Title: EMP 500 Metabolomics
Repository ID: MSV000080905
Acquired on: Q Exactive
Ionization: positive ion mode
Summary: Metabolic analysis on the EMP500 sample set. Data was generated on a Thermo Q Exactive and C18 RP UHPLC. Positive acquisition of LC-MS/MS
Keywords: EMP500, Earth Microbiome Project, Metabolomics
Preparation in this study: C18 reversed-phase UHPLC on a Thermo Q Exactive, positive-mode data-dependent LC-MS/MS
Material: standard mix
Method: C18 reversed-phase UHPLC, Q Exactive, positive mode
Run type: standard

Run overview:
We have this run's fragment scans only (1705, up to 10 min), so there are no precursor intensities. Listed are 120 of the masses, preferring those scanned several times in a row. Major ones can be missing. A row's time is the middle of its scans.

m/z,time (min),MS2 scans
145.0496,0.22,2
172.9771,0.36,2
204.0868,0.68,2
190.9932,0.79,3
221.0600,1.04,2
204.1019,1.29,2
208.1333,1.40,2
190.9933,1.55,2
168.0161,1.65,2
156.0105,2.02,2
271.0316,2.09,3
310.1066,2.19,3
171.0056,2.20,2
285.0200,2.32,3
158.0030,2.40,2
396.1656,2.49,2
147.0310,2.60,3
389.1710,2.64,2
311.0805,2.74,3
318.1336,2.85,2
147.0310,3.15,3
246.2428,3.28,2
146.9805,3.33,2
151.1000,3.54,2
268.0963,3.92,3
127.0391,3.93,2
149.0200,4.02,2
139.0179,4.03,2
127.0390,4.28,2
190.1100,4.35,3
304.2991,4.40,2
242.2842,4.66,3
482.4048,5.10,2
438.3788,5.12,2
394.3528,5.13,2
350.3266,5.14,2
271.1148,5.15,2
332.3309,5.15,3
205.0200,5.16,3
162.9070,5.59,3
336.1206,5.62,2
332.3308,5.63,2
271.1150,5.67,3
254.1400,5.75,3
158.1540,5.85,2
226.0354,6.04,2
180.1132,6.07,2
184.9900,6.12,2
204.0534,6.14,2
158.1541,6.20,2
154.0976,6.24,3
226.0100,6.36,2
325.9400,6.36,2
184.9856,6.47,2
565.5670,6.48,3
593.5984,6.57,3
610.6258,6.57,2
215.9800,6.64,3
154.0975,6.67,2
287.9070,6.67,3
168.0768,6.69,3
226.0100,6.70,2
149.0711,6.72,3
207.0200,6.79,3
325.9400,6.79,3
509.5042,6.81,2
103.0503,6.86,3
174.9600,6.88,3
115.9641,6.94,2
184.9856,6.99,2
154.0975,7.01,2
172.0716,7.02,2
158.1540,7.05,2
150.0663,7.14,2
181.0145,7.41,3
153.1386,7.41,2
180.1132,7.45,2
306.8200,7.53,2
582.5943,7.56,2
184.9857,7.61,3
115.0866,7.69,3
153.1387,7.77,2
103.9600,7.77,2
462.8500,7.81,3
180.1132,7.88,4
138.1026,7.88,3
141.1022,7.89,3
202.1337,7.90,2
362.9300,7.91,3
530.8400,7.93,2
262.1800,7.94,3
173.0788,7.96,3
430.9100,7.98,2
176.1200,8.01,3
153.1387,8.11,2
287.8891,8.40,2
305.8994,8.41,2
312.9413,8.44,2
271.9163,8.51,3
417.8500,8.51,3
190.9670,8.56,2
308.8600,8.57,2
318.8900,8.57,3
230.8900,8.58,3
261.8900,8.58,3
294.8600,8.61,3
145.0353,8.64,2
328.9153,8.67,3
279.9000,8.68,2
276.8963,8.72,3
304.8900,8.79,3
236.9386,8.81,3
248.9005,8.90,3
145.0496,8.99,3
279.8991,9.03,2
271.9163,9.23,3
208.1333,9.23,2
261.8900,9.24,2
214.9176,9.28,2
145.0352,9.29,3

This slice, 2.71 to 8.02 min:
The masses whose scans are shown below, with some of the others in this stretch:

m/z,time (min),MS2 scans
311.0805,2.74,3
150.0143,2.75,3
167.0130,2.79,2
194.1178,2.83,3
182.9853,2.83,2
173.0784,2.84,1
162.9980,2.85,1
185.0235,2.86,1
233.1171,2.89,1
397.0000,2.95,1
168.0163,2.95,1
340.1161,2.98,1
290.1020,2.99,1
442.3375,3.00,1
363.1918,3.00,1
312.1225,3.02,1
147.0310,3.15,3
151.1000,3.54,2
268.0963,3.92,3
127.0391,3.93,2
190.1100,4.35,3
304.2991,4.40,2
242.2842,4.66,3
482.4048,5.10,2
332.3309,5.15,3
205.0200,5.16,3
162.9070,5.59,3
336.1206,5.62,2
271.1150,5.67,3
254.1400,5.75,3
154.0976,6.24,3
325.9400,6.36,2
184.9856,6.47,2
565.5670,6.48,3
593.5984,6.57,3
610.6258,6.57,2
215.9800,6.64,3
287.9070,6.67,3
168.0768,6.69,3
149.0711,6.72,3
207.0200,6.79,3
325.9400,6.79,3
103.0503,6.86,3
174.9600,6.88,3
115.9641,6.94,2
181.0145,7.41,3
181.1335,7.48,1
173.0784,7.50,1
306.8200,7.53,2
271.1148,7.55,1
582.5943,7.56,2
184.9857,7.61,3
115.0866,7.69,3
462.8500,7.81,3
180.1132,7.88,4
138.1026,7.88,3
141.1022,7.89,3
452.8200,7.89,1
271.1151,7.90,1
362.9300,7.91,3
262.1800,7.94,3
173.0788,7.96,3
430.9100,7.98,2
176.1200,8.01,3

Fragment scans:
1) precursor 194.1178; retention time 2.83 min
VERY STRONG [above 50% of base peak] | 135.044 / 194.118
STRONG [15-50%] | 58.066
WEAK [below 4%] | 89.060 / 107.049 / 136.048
Ion C11H16NO2+, likely [M]+ of C11H16NO2; structure open. (p = 0.88).
Candidates for C11H16NO2 [M]+, with the chance of each: (4-carboxyphenyl)methyl-trimethylazanium, C[N+](C)(C)Cc1ccc(C(=O)O)cc1: 57%; (3-carboxyphenyl)methyl-trimethylazanium, C[N+](C)(C)Cc1cccc(C(=O)O)c1: 6%; none of these: 37%
Peak formulas, by exact mass: 58.066 C3H8N+; 107.049 C7H7O+; 135.044 C8H7O2+; 194.118 C11H16NO2+ precursor

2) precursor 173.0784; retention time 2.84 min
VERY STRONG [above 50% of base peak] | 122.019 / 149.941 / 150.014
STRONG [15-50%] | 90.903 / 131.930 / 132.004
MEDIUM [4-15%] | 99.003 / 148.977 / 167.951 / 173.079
Composition C6H14NaO4+; not identified further. Another ion of the same compound would help confirm this. Much of the strong signal is not assigned to this ion.

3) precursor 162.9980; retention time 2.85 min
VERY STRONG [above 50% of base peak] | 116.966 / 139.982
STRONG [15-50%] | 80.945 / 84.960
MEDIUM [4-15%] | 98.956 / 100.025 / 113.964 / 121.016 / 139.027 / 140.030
Likely inorganic or metal-containing ion. (p = 0.80)

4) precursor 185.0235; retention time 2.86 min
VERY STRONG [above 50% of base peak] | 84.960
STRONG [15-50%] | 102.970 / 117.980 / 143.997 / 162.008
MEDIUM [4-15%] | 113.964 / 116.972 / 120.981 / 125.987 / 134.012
Likely calcium adduct ion: CaC5H9N2O3+. (p = 0.93)

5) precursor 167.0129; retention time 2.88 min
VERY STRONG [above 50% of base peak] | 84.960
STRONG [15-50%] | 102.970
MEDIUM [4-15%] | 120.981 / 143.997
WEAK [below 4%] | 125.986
Likely inorganic or metal-containing ion. (p = 0.80)

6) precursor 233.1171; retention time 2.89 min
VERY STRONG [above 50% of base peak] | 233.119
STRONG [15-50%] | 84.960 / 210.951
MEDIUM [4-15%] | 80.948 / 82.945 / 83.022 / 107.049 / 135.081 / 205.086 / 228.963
Composition C14H17O3+; not identified further. This scan alone may not settle the call.

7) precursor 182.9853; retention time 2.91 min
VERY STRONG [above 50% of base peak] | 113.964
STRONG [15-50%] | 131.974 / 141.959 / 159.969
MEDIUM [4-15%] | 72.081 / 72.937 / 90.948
Likely inorganic or metal-containing ion. (p = 0.80)

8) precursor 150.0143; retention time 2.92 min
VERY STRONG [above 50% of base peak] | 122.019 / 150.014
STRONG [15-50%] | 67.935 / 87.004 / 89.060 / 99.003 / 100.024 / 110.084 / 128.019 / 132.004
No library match. No formula scored well. Neutral losses: H2O to 132.004, CO to 122.019.

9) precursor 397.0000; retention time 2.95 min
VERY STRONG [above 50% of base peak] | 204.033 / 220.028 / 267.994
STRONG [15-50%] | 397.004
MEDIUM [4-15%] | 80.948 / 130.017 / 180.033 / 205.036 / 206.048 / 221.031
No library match. Formula candidates: C11H13N2O10S2+ 0.26; C13H10N4O7PS+ 0.15.

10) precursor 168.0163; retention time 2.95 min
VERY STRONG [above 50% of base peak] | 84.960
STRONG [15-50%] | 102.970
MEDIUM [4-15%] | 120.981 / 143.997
Likely inorganic or metal-containing ion. (p = 0.80)

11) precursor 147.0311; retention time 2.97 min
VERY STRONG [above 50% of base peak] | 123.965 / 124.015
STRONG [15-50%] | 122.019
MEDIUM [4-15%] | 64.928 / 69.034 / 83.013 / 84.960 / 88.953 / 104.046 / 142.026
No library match. No formula scored well. By mass alone: 83.013 C4H3O2+, 69.034 C4H5O+.

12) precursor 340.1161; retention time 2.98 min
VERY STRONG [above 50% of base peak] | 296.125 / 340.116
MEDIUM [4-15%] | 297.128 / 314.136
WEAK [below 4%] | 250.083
Ion C17H19NNaO5+, likely [M+Na]+ of C17H19NO5; structure open. Another ion of the same compound would help confirm this. (p = 0.76).
Peak formulas, by exact mass: 296.125 C16H19NNaO3+; 340.116 C17H19NNaO5+ precursor

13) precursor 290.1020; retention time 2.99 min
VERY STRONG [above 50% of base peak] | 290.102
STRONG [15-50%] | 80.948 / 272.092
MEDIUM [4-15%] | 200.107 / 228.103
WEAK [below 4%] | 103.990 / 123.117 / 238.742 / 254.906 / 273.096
Ion C15H16NO5+, likely [M+H]+ of C15H15NO5; structure open. (p = 0.83).
Peak formulas, by exact mass: 200.107 C13H14NO+; 272.092 C15H14NO4+; 290.102 C15H16NO5+ precursor

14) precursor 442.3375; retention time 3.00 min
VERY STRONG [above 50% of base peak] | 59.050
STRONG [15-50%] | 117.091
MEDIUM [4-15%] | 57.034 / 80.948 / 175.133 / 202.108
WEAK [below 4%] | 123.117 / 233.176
[M+NH4]+ of C21H44O8, probably PPG (7), CC(O)COC(C)COC(C)COC(C)COC(C)COC(C)COC(C)CO. (p = 0.84).
Candidates for C21H44O8 [M+NH4]+, with the chance of each: PPG (7), CC(O)COC(C)COC(C)COC(C)COC(C)COC(C)COC(C)CO: 84%; CC(O)COCC(C)OCC(C)OCC(C)OCC(C)OCC(C)OCC(C)O: 3%; none of these: 13%
Peak formulas, by exact mass: 57.034 C3H5O+; 59.050 C3H7O+; 117.091 C6H13O2+; 175.133 C9H19O3+; 202.108 C9H16NO4+

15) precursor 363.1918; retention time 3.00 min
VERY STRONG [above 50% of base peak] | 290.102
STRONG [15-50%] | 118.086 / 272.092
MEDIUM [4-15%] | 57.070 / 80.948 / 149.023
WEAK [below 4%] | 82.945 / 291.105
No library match. Formula candidates: C19H27N2O5+ 0.13. By mass alone: 118.086 C5H12NO2+, 57.070 C4H9+.

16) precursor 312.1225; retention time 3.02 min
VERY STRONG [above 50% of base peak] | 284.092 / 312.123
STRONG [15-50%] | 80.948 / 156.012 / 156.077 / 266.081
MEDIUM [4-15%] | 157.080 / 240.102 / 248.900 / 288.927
Ion C18H18NO4+, likely [M+H]+ of C18H17NO4; structure open. This scan alone may not settle the call. (p = 0.87).
Peak formulas, by exact mass: 240.102 C15H14NO2+; 266.081 C16H12NO3+; 284.092 C16H14NO4+; 312.123 C18H18NO4+ precursor

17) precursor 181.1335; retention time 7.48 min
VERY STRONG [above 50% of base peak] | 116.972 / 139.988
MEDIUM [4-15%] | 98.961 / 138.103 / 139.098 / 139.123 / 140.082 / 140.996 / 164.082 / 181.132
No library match. No formula scored well. By mass alone: 139.123 C8H15N2+, 139.098 C6H11N4+.

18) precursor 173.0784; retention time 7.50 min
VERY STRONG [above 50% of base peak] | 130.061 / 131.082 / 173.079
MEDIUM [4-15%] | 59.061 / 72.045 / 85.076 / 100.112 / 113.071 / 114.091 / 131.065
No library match. No formula scored well. By mass alone: 131.082 C5H11N2O2+, 113.071 C5H9N2O+.

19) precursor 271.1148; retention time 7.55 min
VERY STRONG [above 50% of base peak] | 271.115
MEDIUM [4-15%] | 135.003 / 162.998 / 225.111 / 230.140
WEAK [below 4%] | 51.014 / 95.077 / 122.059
Likely inorganic or metal-containing ion. This scan alone may not settle the call. (p = 0.78)

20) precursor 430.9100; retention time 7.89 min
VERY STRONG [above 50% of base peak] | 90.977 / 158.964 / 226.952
Likely salt cluster ion. (p = 0.80)

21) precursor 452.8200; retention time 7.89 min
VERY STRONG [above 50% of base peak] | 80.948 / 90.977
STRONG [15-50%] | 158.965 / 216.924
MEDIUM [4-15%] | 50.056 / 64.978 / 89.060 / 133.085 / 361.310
Likely inorganic or metal-containing ion. (p = 0.80)

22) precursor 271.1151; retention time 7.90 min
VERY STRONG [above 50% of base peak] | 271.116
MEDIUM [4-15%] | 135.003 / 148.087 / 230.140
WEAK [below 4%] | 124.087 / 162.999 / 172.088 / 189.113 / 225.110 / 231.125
Likely inorganic or metal-containing ion. This scan alone may not settle the call. (p = 0.77)

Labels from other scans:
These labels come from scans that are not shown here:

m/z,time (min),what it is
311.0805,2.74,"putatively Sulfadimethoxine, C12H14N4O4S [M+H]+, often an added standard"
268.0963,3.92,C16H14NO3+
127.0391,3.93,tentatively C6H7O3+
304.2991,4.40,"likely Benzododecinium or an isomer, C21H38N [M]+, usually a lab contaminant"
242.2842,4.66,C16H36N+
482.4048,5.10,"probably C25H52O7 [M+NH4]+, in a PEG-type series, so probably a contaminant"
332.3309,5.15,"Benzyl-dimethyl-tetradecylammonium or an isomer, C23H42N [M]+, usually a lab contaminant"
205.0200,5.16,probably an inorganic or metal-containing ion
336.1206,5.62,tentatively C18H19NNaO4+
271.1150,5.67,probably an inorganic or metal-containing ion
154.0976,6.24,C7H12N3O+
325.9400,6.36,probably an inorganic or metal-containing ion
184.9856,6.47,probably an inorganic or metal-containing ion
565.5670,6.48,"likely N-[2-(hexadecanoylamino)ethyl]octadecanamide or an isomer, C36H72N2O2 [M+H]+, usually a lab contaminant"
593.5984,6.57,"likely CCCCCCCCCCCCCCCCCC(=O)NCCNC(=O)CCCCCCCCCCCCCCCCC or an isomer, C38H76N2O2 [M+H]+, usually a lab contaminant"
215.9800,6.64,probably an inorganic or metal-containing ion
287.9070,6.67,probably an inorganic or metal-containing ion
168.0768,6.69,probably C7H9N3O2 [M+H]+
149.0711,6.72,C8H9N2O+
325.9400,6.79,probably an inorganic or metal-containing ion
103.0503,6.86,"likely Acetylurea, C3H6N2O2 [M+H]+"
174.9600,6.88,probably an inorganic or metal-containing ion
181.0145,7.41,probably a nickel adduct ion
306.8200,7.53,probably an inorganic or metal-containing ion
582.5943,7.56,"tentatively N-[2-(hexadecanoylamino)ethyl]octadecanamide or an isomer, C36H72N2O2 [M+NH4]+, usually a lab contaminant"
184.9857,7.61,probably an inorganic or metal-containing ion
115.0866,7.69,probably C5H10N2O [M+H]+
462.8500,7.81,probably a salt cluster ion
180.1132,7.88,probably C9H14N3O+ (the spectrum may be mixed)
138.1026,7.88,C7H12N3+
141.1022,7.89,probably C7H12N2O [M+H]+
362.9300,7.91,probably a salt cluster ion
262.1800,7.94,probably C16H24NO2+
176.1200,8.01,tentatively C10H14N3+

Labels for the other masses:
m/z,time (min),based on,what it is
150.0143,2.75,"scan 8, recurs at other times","unknown (perhaps background, or a peak's tail)"
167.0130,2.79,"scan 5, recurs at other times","probably an inorganic or metal-containing ion (perhaps background, or a peak's tail)"
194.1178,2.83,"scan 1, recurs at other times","probably C11H16NO2 [M]+ (perhaps background, or a peak's tail)"
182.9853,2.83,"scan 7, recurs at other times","probably an inorganic or metal-containing ion (perhaps background, or a peak's tail)"
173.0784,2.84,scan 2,probably C6H14NaO4+ (the spectrum may be mixed)
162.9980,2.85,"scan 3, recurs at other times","probably an inorganic or metal-containing ion (perhaps background, or a peak's tail)"
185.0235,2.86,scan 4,probably a calcium adduct ion
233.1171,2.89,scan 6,probably C14H17O3+
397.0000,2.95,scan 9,unknown
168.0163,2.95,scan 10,probably an inorganic or metal-containing ion
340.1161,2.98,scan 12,probably C17H19NO5 [M+Na]+
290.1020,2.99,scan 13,probably C15H15NO5 [M+H]+
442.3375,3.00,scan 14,"likely PPG (7), C21H44O8 [M+NH4]+, usually a lab contaminant"
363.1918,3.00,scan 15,unknown
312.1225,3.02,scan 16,probably C18H17NO4 [M+H]+
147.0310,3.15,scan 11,unknown
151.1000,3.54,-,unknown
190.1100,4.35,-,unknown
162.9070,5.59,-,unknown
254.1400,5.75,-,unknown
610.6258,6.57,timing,"probably [M+NH4]+ of the molecule that gives 593.5984 (C38H76N2O2), usually a lab contaminant"
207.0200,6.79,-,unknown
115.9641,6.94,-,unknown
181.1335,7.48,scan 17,unknown
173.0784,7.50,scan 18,unknown
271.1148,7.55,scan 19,probably an inorganic or metal-containing ion
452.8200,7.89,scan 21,probably an inorganic or metal-containing ion
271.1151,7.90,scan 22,probably an inorganic or metal-containing ion
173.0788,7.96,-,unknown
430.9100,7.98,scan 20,probably a salt cluster ion

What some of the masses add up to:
- At 6.57 min, 2 masses probably come from one molecule, likely CCCCCCCCCCCCCCCCCC(=O)NCCNC(=O)CCCCCCCCCCCCCCCCC or an isomer (C38H76N2O2), usually a lab contaminant: 593.5984 [M+H]+ and 610.6258 [M+NH4]+.